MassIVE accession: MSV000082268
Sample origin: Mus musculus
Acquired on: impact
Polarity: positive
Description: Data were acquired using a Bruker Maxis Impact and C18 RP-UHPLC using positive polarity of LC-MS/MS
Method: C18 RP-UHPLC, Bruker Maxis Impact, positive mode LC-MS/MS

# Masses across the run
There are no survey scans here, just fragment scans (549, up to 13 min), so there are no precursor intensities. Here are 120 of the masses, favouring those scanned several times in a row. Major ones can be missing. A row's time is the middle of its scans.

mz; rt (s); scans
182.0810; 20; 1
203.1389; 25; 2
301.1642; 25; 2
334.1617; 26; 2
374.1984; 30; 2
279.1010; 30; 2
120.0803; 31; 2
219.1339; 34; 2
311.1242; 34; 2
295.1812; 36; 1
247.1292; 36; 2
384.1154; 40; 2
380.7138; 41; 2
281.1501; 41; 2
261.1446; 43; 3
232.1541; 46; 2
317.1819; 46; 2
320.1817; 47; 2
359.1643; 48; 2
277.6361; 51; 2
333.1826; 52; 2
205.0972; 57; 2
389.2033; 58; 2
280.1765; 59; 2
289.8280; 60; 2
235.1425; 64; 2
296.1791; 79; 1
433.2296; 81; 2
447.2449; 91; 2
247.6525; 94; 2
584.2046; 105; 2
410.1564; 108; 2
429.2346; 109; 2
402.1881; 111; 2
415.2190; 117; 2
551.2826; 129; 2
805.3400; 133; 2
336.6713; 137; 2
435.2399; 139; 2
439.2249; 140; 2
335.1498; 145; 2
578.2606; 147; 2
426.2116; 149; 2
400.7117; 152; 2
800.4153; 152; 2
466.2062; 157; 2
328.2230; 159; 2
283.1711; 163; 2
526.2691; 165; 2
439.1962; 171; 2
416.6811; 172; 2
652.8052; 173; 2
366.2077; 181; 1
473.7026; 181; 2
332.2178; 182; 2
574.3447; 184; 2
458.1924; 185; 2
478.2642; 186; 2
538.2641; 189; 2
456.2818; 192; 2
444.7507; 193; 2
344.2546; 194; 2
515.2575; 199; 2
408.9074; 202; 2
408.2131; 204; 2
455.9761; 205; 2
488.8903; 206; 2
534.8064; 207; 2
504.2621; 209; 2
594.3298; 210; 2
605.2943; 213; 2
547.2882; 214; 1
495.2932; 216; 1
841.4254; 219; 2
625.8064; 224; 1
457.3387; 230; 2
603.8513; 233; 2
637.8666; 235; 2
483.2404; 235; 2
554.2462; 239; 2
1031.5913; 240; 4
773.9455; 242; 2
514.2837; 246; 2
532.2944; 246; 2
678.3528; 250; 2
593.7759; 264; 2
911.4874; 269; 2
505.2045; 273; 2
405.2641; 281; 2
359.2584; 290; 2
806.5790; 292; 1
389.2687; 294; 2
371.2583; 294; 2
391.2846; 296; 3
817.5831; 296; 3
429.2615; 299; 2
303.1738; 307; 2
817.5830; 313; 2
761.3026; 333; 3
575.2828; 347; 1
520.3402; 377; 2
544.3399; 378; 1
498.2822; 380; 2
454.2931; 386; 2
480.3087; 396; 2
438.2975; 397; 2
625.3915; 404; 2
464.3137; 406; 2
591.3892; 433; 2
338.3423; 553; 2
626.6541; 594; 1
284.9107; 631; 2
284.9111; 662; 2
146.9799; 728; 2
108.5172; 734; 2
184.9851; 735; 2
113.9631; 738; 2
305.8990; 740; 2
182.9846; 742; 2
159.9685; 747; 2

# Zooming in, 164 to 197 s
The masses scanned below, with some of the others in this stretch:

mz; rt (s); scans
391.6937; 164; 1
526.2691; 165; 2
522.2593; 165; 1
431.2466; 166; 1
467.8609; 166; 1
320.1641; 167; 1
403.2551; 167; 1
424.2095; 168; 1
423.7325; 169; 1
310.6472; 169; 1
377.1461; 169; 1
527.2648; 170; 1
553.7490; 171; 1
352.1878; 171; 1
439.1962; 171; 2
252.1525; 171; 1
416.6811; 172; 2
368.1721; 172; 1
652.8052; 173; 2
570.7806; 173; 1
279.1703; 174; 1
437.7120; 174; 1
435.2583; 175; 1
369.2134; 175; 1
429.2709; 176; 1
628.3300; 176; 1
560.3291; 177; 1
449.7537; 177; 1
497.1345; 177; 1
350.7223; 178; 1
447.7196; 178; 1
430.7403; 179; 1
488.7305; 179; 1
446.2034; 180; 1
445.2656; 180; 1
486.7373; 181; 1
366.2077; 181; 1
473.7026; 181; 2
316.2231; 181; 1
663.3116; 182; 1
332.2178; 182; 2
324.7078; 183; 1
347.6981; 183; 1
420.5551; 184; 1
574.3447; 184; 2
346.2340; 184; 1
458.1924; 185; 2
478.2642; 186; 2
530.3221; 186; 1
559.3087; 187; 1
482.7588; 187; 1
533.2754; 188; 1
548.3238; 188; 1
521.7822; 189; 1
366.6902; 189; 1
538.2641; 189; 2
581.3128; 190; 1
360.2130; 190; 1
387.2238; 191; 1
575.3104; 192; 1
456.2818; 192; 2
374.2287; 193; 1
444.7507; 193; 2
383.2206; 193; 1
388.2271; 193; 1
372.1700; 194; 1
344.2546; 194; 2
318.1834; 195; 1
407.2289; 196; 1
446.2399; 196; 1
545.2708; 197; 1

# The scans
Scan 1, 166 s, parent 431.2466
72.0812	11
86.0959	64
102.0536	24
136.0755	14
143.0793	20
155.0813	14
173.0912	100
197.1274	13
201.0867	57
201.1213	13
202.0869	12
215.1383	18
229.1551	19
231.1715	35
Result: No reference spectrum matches. No formula scored well. By mass alone: 173.0912 C7H13N2O3+, 155.0813 C7H11N2O2+, 136.0755 C8H10NO+, 86.0959 C5H12N+. Possible markers: 86.0959 (leucine or isoleucine immonium).

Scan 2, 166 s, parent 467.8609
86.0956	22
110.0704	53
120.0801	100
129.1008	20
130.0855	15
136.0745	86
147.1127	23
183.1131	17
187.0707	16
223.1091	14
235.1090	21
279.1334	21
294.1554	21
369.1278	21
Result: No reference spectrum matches. No formula scored well. By mass alone: 147.1127 C6H15N2O2+, 130.0855 C6H12NO2+, 110.0704 C5H8N3+, 86.0956 C5H12N+. Possible markers: 110.0704 (histidine immonium), 86.0956 (leucine or isoleucine immonium).

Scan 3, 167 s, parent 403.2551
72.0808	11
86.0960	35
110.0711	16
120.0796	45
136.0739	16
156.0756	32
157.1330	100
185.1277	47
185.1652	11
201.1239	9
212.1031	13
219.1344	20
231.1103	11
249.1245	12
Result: Ion C18H35N4O6+, likely [M+H]+ of C18H34N4O6; structure open. This scan alone may not settle the call. Estimated probability 0.90.
Possible structures for C18H34N4O6 [M+H]+ (probability): CC(C)CC(NC(=O)C(C)N)C(=O)NC(C(=O)NC(C(=O)O)C(C)C)C(C)O (in silico), p=0.07; CCC(C)C(NC(=O)C(C)N)C(=O)NC(C(=O)NC(C(=O)O)C(C)C)C(C)O (in silico), p=0.03; other, p=0.90
Fragment ions: 185.1277 C9H17N2O2+; 157.1330 C8H17N2O+; 156.0756 C6H10N3O2+; 136.0739 C6H8N4+•; 110.0711 C5H8N3+; 86.0960 C5H12N+; 72.0808 C4H10N+

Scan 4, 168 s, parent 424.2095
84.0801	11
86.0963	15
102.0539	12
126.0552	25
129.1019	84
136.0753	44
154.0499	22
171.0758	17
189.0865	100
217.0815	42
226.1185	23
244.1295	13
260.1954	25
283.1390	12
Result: Ion C20H30N3O7+, likely [M+H]+ of C20H29N3O7; structure open. This scan alone may not settle the call. Estimated probability 0.71.
Possible structures for C20H29N3O7 [M+H]+ (probability): Tyr-Glu-Ile, CCC(C)C(NC(=O)C(CCC(=O)O)NC(=O)C(N)Cc1ccc(O)cc1)C(=O)O, p=0.11; Glu-Tyr-Ile, CCC(C)C(NC(=O)C(Cc1ccc(O)cc1)NC(=O)C(N)CCC(=O)O)C(=O)O, p=0.06; Tyr-Glu-Leu, CC(C)CC(NC(=O)C(CCC(=O)O)NC(=O)C(N)Cc1ccc(O)cc1)C(=O)O, p=0.05; Glu-Tyr-Leu, CC(C)CC(NC(=O)C(Cc1ccc(O)cc1)NC(=O)C(N)CCC(=O)O)C(=O)O, p=0.04; other, p=0.74
Fragment ions: 260.1954 C12H26N3O3+; 226.1185 C10H16N3O3+; 217.0815 C8H13N2O5+; 189.0865 C7H13N2O4+; 171.0758 C7H11N2O3+; 154.0499 C7H8NO3+; 136.0753 C8H10NO+; 126.0552 C6H8NO2+; 102.0539 C4H8NO2+; 86.0963 C5H12N+; 84.0801 C5H10N+

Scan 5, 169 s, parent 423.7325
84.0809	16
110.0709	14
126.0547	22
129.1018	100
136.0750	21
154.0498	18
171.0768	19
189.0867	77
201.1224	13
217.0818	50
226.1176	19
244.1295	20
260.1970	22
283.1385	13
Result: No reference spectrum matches. No formula scored well. By mass alone: 154.0498 C7H8NO3+, 136.0750 C8H10NO+, 126.0547 C6H8NO2+, 110.0709 C5H8N3+, 84.0809 C5H10N+. Possible markers: 136.0750 (tyrosine immonium), 84.0809 (lysine or pipecolate immonium).

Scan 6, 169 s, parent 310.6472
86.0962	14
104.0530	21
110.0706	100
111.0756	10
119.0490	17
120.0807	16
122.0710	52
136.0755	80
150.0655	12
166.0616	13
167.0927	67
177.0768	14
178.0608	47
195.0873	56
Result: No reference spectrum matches. No formula scored well. By mass alone: 110.0706 C5H8N3+, 86.0962 C5H12N+. Possible markers: 110.0706 (histidine immonium).

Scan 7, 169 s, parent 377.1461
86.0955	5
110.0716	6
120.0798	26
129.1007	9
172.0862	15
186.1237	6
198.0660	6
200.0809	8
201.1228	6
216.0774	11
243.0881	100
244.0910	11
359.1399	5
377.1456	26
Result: [M+H]+ of C17H20N4O6, probably Riboflavin, Cc1cc2nc3c(=O)[nH]c(=O)nc-3n(CC(O)C(O)C(O)CO)c2cc1C. Estimated probability 0.86. Likely class: Pteridines and derivatives.
Possible structures for C17H20N4O6 [M+H]+ (probability): Riboflavin, Cc1cc2nc3c(=O)[nH]c(=O)nc-3n(CC(O)C(O)C(O)CO)c2cc1C, p=0.86; other, p=0.14
Fragment ions: 377.1456 C17H21N4O6+ (precursor); 243.0881 C14H13NO3+•; 216.0774 C13H12O3+•; 201.1228 C9H17N2O3+; 200.0809 C11H10N3O+; 198.0660 C11H8N3O+; 186.1237 C8H16N3O2+; 172.0862 C10H10N3+; 110.0716 C5H8N3+; 86.0955 C5H12N+

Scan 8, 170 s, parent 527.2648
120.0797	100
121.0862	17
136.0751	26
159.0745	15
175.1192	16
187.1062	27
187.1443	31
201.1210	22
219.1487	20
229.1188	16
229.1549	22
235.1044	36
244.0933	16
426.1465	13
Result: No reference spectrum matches. No formula scored well. By mass alone: 136.0751 C8H10NO+. Possible markers: 136.0751 (tyrosine immonium).

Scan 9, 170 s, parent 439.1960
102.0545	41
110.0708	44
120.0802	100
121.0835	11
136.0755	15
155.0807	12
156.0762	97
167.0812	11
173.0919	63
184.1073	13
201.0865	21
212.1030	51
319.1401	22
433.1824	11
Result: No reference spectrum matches. No formula scored well. By mass alone: 173.0919 C7H13N2O3+, 167.0812 C8H11N2O2+, 156.0762 C6H10N3O2+, 155.0807 C7H11N2O2+, 136.0755 C8H10NO+, 110.0708 C5H8N3+, 102.0545 C4H8NO2+. Possible markers: 136.0755 (tyrosine immonium), 110.0708 (histidine immonium).

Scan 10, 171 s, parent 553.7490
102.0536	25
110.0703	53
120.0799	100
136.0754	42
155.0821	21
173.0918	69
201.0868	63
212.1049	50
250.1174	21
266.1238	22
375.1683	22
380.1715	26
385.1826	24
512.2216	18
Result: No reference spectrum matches. No formula scored well. By mass alone: 173.0918 C7H13N2O3+, 136.0754 C8H10NO+, 110.0703 C5H8N3+. Possible markers: 136.0754 (tyrosine immonium), 110.0703 (histidine immonium).

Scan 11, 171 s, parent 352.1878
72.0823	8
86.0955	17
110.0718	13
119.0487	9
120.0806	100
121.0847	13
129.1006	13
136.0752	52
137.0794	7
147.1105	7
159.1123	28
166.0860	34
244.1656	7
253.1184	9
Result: [M+H]+ of C17H25N3O5; a weak lead is Phe-Ser-Val, CC(C)C(NC(=O)C(CO)NC(=O)C(N)Cc1ccccc1)C(=O)O or something close to it. Estimated probability 0.51.
Fragment ions: 166.0860 C9H12NO2+; 159.1123 C7H15N2O2+; 136.0752 C8H10NO+; 119.0487 C8H7O+; 110.0718 C5H8N3+; 86.0955 C5H12N+

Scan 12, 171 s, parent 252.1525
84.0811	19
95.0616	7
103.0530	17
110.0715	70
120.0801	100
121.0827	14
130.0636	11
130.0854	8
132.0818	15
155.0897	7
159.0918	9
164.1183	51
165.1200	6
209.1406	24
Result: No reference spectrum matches. No formula scored well.

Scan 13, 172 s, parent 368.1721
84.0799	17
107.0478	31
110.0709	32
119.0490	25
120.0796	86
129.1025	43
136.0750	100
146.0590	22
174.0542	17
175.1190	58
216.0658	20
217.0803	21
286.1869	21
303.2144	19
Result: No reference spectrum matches. No formula scored well. By mass alone: 136.0750 C8H10NO+, 110.0709 C5H8N3+, 84.0799 C5H10N+. Possible markers: 136.0750 (tyrosine immonium), 110.0709 (histidine immonium), 84.0799 (lysine or pipecolate immonium).

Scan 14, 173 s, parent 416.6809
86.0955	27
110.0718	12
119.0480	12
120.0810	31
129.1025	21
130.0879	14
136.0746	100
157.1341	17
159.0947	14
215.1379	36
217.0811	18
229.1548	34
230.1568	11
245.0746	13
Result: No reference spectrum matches. No formula scored well. By mass alone: 86.0955 C5H12N+. Possible markers: 86.0955 (leucine or isoleucine immonium).

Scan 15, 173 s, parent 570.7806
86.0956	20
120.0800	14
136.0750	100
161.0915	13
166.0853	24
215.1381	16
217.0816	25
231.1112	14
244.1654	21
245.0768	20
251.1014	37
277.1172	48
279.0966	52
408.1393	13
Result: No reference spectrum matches. No formula scored well. By mass alone: 161.0915 C6H13N2O3+, 136.0750 C8H10NO+, 86.0956 C5H12N+. Possible markers: 136.0750 (tyrosine immonium), 86.0956 (leucine or isoleucine immonium).

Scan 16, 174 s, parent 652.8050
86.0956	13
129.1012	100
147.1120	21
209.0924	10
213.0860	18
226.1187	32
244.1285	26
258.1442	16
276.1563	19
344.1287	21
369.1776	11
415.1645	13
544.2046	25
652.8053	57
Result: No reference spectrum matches. No formula scored well. By mass alone: 147.1120 C6H15N2O2+, 86.0956 C5H12N+.

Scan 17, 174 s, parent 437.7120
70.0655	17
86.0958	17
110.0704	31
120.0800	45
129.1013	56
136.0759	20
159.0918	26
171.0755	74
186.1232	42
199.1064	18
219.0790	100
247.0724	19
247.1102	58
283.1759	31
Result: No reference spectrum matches. No formula scored well. By mass alone: 171.0755 C7H11N2O3+, 110.0704 C5H8N3+, 86.0958 C5H12N+. Possible markers: 110.0704 (histidine immonium), 86.0958 (leucine or isoleucine immonium).

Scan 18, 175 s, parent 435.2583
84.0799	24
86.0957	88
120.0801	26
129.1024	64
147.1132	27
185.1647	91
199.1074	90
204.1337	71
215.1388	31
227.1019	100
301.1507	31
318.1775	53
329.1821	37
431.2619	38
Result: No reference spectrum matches. No formula scored well. By mass alone: 86.0957 C5H12N+, 84.0799 C5H10N+. Possible markers: 86.0957 (leucine or isoleucine immonium), 84.0799 (lysine or pipecolate immonium).

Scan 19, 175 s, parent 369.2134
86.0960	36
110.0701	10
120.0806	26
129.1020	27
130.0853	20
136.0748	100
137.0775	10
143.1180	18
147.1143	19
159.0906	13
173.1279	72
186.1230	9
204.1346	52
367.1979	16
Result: Elutes with scan 11, and together they fit one molecule, C17H25N3O5, as [M+H]+ there and [M+NH4]+ here. So this ion is probably C17H29N4O5+.
Fragment ions: 186.1230 C8H16N3O2+; 173.1279 C8H17N2O2+; 159.0906 C10H11N2+; 143.1180 C7H15N2O+; 136.0748 C8H10NO+; 130.0853 C6H12NO2+; 110.0701 C5H8N3+; 86.0960 C5H12N+

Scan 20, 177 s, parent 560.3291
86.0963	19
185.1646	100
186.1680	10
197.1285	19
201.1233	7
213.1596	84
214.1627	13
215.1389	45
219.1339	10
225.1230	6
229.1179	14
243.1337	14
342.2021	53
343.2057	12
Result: [M+H]+ of C25H45N5O9; a weak lead is CCC(C)C(NC(=O)C(NC(=O)C(CC(C)C)NC(=O)C(N)CCC(=O)O)C(C)C)C(=O)NC(CO)C(=O)O or something close to it. Estimated probability 0.52.
Fragment ions: 243.1337 C11H19N2O4+; 229.1179 C10H17N2O4+; 225.1230 C11H17N2O3+; 219.1339 C9H19N2O4+; 215.1389 C10H19N2O3+; 213.1596 C11H21N2O2+; 201.1233 C9H17N2O3+; 197.1285 C10H17N2O2+; 185.1646 C10H21N2O+; 86.0963 C5H12N+

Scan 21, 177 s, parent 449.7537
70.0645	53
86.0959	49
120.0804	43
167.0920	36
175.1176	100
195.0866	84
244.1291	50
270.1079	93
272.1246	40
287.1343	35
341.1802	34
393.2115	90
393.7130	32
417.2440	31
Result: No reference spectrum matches. No formula scored well. By mass alone: 167.0920 C7H11N4O+, 86.0959 C5H12N+, 70.0645 C4H8N+. Possible markers: 86.0959 (leucine or isoleucine immonium), 70.0645 (proline immonium).

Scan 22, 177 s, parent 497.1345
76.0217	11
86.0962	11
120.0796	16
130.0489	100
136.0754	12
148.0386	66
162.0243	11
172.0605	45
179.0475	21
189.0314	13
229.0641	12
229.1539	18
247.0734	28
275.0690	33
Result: Ion C20H25N4O9S+, likely [M+H]+ of C20H24N4O9S; structure open. Estimated probability 0.78.
Possible structures for C20H24N4O9S [M+H]+ (probability): CC(=O)NC(CCC(=O)NC(CSC(=O)c1ccccc1NC=O)C(=O)NCC(=O)O)C(=O)O (in silico), p=0.10; other, p=0.90
Fragment ions: 247.0734 C9H15N2O4S+; 172.0605 C7H10NO4+; 162.0243 C8H6N2S+•; 148.0386 C8H6NO2+; 136.0754 C8H10NO+; 130.0489 C5H8NO3+; 86.0962 C5H12N+; 76.0217 C2H6NS+

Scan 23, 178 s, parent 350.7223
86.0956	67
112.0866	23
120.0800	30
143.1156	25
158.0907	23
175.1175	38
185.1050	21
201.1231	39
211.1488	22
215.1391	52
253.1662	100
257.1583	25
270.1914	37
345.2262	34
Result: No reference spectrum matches. No formula scored well. By mass alone: 112.0866 C5H10N3+, 86.0956 C5H12N+. Possible markers: 86.0956 (leucine or isoleucine immonium).

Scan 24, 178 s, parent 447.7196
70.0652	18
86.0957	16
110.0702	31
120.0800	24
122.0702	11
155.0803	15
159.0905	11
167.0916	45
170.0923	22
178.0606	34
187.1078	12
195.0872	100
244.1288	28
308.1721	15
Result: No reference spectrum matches. No formula scored well. By mass alone: 159.0905 C10H11N2+, 86.0957 C5H12N+, 70.0652 C4H8N+. Possible markers: 86.0957 (leucine or isoleucine immonium), 70.0652 (proline immonium).

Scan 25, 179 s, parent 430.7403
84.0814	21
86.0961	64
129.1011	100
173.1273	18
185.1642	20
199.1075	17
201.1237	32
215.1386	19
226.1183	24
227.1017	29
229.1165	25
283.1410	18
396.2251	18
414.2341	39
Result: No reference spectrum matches. No formula scored well. By mass alone: 86.0961 C5H12N+.

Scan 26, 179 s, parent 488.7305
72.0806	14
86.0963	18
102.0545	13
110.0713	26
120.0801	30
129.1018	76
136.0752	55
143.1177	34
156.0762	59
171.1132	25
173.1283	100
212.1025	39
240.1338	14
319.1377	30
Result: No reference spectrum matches. No formula scored well. By mass alone: 173.1283 C8H17N2O2+, 156.0762 C6H10N3O2+, 143.1177 C7H15N2O+, 136.0752 C8H10NO+, 110.0713 C5H8N3+, 102.0545 C4H8NO2+, 86.0963 C5H12N+, 72.0806 C4H10N+. Possible markers: 136.0752 (tyrosine immonium), 110.0713 (histidine immonium), 86.0963 (leucine or isoleucine immonium).

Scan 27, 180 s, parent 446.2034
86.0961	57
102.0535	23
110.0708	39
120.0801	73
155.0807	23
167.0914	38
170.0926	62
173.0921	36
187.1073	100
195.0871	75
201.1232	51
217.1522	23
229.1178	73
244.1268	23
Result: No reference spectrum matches. No formula scored well. By mass alone: 155.0807 C7H11N2O2+, 110.0708 C5H8N3+, 86.0961 C5H12N+. Possible markers: 110.0708 (histidine immonium), 86.0961 (leucine or isoleucine immonium).

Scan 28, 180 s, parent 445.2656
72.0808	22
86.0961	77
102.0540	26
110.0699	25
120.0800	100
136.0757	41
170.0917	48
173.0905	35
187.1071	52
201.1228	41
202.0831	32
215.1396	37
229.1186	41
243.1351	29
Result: Ion C20H37N4O7+, likely [M+H]+ of C20H36N4O7; structure open. Estimated probability 0.75.
Fragment ions: 243.1351 C14H17N3O+•; 201.1228 C9H17N2O3+; 187.1071 C8H15N2O3+; 173.0905 C7H13N2O3+; 170.0917 C7H12N3O2+; 136.0757 C8H10NO+; 110.0699 C5H8N3+; 102.0540 C4H8NO2+; 86.0961 C5H12N+; 72.0808 C4H10N+

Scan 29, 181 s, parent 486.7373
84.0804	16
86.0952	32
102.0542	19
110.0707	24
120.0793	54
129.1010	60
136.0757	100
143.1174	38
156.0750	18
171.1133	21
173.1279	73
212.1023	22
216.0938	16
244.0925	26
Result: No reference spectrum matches. No formula scored well. By mass alone: 173.1279 C8H17N2O2+, 143.1174 C7H15N2O+, 136.0757 C8H10NO+, 110.0707 C5H8N3+, 102.0542 C4H8NO2+, 84.0804 C5H10N+. Possible markers: 136.0757 (tyrosine immonium), 110.0707 (histidine immonium), 84.0804 (lysine or pipecolate immonium).

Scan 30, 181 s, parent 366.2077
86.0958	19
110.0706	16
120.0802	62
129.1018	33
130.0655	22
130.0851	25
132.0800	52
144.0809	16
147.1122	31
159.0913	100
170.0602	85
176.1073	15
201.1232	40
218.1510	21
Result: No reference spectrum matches. No formula scored well. By mass alone: 159.0913 C10H11N2+, 147.1122 C6H15N2O2+, 132.0800 C9H10N+, 110.0706 C5H8N3+, 86.0958 C5H12N+. Possible markers: 159.0913 (tryptophan immonium), 110.0706 (histidine immonium), 86.0958 (leucine or isoleucine immonium).

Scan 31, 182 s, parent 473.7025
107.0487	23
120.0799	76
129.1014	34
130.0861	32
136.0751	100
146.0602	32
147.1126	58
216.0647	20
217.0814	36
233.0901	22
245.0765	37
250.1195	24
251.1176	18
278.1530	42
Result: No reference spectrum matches. No formula scored well. By mass alone: 147.1126 C6H15N2O2+, 136.0751 C8H10NO+, 130.0861 C6H12NO2+, 107.0487 C7H7O+. Possible markers: 136.0751 (tyrosine immonium).

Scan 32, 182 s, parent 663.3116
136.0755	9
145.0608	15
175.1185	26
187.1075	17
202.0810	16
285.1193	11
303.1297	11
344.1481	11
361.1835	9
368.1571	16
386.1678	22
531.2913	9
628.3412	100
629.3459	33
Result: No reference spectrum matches. No formula scored well. By mass alone: 145.0608 C5H9N2O3+, 136.0755 C8H10NO+.

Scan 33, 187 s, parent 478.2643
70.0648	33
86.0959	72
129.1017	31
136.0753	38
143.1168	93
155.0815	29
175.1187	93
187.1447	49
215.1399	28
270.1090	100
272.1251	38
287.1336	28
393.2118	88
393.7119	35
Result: Ion C21H37N5NaO6+, likely [M+Na]+ of C21H37N5O6; structure open. Another ion of the same compound would help confirm this. Estimated probability 0.87.
Fragment ions: 393.2118 C19H29N4O5+; 287.1336 C11H19N4O5+; 272.1251 C14H19NNaO3+; 270.1090 C14H17NNaO3+; 215.1399 C13H20NaO+; 175.1187 C6H15N4O2+; 155.0815 C7H11N2O2+; 143.1168 C7H15N2O+; 136.0753 C8H10NO+; 86.0959 C5H12N+; 70.0648 C4H8N+

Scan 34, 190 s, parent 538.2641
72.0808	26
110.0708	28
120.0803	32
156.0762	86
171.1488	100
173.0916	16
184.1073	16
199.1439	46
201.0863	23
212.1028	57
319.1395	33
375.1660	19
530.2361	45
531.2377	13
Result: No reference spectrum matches. No formula scored well. By mass alone: 173.0916 C7H13N2O3+, 171.1488 C9H19N2O+, 156.0762 C6H10N3O2+, 110.0708 C5H8N3+, 72.0808 C4H10N+. Possible markers: 110.0708 (histidine immonium).

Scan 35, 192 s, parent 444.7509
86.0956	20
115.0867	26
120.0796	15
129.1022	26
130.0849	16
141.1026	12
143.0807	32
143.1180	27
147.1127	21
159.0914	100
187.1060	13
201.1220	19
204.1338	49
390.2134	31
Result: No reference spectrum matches. No formula scored well. By mass alone: 159.0914 C10H11N2+, 147.1127 C6H15N2O2+, 143.0807 C6H11N2O2+, 115.0867 C5H11N2O+, 86.0956 C5H12N+. Possible markers: 159.0914 (tryptophan immonium), 86.0956 (leucine or isoleucine immonium).

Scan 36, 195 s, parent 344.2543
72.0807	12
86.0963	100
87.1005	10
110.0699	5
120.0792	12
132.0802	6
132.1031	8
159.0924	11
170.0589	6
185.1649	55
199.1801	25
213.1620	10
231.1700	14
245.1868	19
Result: Ion C17H34N3O4+, likely [M+H]+ of C17H33N3O4; structure open. This scan alone may not settle the call. Estimated probability 0.71.
Possible structures for C17H33N3O4 [M+H]+ (probability): Leu-Val-Ile, CCC(C)C(NC(=O)C(NC(=O)C(N)CC(C)C)C(C)C)C(=O)O, p=0.10; Ile-Val-Leu, CCC(C)C(N)C(=O)NC(C(=O)NC(CC(C)C)C(=O)O)C(C)C, p=0.05; Ile-Ile-Val, CCC(C)C(N)C(=O)NC(C(=O)NC(C(=O)O)C(C)C)C(C)CC, p=0.04; CCCC(N)C(=O)NC(C(=O)NC(C(=O)O)C(C)CC)C(C)CC (in silico), p=0.03; other, p=0.78
Fragment ions: 245.1868 C15H23N3+•; 231.1700 C11H23N2O3+; 199.1801 C11H23N2O+; 185.1649 C10H21N2O+; 170.0589 C11H8NO+; 132.0802 C9H10N+; 110.0699 C5H8N3+; 86.0963 C5H12N+; 72.0807 C4H10N+

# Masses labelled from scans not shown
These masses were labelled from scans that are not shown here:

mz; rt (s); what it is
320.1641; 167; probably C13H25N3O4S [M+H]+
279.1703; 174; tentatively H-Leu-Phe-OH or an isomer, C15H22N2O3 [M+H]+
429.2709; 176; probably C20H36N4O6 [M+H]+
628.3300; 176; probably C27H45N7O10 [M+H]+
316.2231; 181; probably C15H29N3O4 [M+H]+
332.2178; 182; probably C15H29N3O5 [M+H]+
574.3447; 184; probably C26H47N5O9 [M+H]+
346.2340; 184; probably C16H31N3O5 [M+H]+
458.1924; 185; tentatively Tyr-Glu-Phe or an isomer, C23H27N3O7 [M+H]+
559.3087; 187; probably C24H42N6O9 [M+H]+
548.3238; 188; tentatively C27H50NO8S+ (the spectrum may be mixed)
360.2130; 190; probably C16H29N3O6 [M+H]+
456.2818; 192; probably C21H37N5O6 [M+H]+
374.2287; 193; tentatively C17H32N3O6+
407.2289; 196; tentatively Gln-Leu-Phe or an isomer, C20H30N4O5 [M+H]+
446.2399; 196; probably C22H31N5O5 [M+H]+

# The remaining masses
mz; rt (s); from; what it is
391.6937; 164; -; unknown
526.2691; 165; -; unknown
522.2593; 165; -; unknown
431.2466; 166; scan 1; unknown
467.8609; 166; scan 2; unknown
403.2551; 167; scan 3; probably C18H34N4O6 [M+H]+
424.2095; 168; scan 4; probably C20H29N3O7 [M+H]+
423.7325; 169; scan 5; unknown
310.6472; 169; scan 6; unknown
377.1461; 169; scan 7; likely Riboflavin, C17H20N4O6 [M+H]+
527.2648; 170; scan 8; unknown
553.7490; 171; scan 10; unknown
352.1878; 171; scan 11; tentatively Phe-Ser-Val or an isomer, C17H25N3O5 [M+H]+
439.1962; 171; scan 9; unknown
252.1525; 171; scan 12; unknown
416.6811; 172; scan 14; unknown
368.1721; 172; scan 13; unknown
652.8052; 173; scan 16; unknown
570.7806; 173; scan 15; unknown
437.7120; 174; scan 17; unknown
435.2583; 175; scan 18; unknown
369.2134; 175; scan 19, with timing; probably [M+NH4]+ of the molecule that gives 352.1878 (tentatively Phe-Ser-Val or an isomer)
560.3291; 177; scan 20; tentatively CCC(C)C(NC(=O)C(NC(=O)C(CC(C)C)NC(=O)C(N)CCC(=O)O)C(C)C)C(=O)NC(CO)C(=O)O or an isomer, C25H45N5O9 [M+H]+
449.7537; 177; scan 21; unknown
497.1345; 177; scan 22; probably C20H24N4O9S [M+H]+
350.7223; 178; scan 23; unknown
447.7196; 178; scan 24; unknown
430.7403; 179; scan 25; unknown
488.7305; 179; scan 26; unknown
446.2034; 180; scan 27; unknown
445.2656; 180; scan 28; probably C20H36N4O7 [M+H]+
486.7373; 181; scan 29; unknown
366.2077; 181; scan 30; unknown
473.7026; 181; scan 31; unknown
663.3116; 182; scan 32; unknown
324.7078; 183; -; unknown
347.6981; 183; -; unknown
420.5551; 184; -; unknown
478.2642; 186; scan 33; probably C21H37N5O6 [M+Na]+
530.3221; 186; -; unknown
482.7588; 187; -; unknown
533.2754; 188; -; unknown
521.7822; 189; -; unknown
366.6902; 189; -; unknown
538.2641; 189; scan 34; unknown
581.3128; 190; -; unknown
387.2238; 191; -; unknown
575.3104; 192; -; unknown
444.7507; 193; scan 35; unknown
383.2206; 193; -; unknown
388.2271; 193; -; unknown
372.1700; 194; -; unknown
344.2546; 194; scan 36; probably C17H33N3O4 [M+H]+
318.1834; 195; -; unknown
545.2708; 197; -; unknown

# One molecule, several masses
- At 171 s, 2 masses probably come from one molecule, tentatively Phe-Ser-Val or an isomer (C17H25N3O5): 352.1878 [M+H]+ and 369.2134 [M+NH4]+.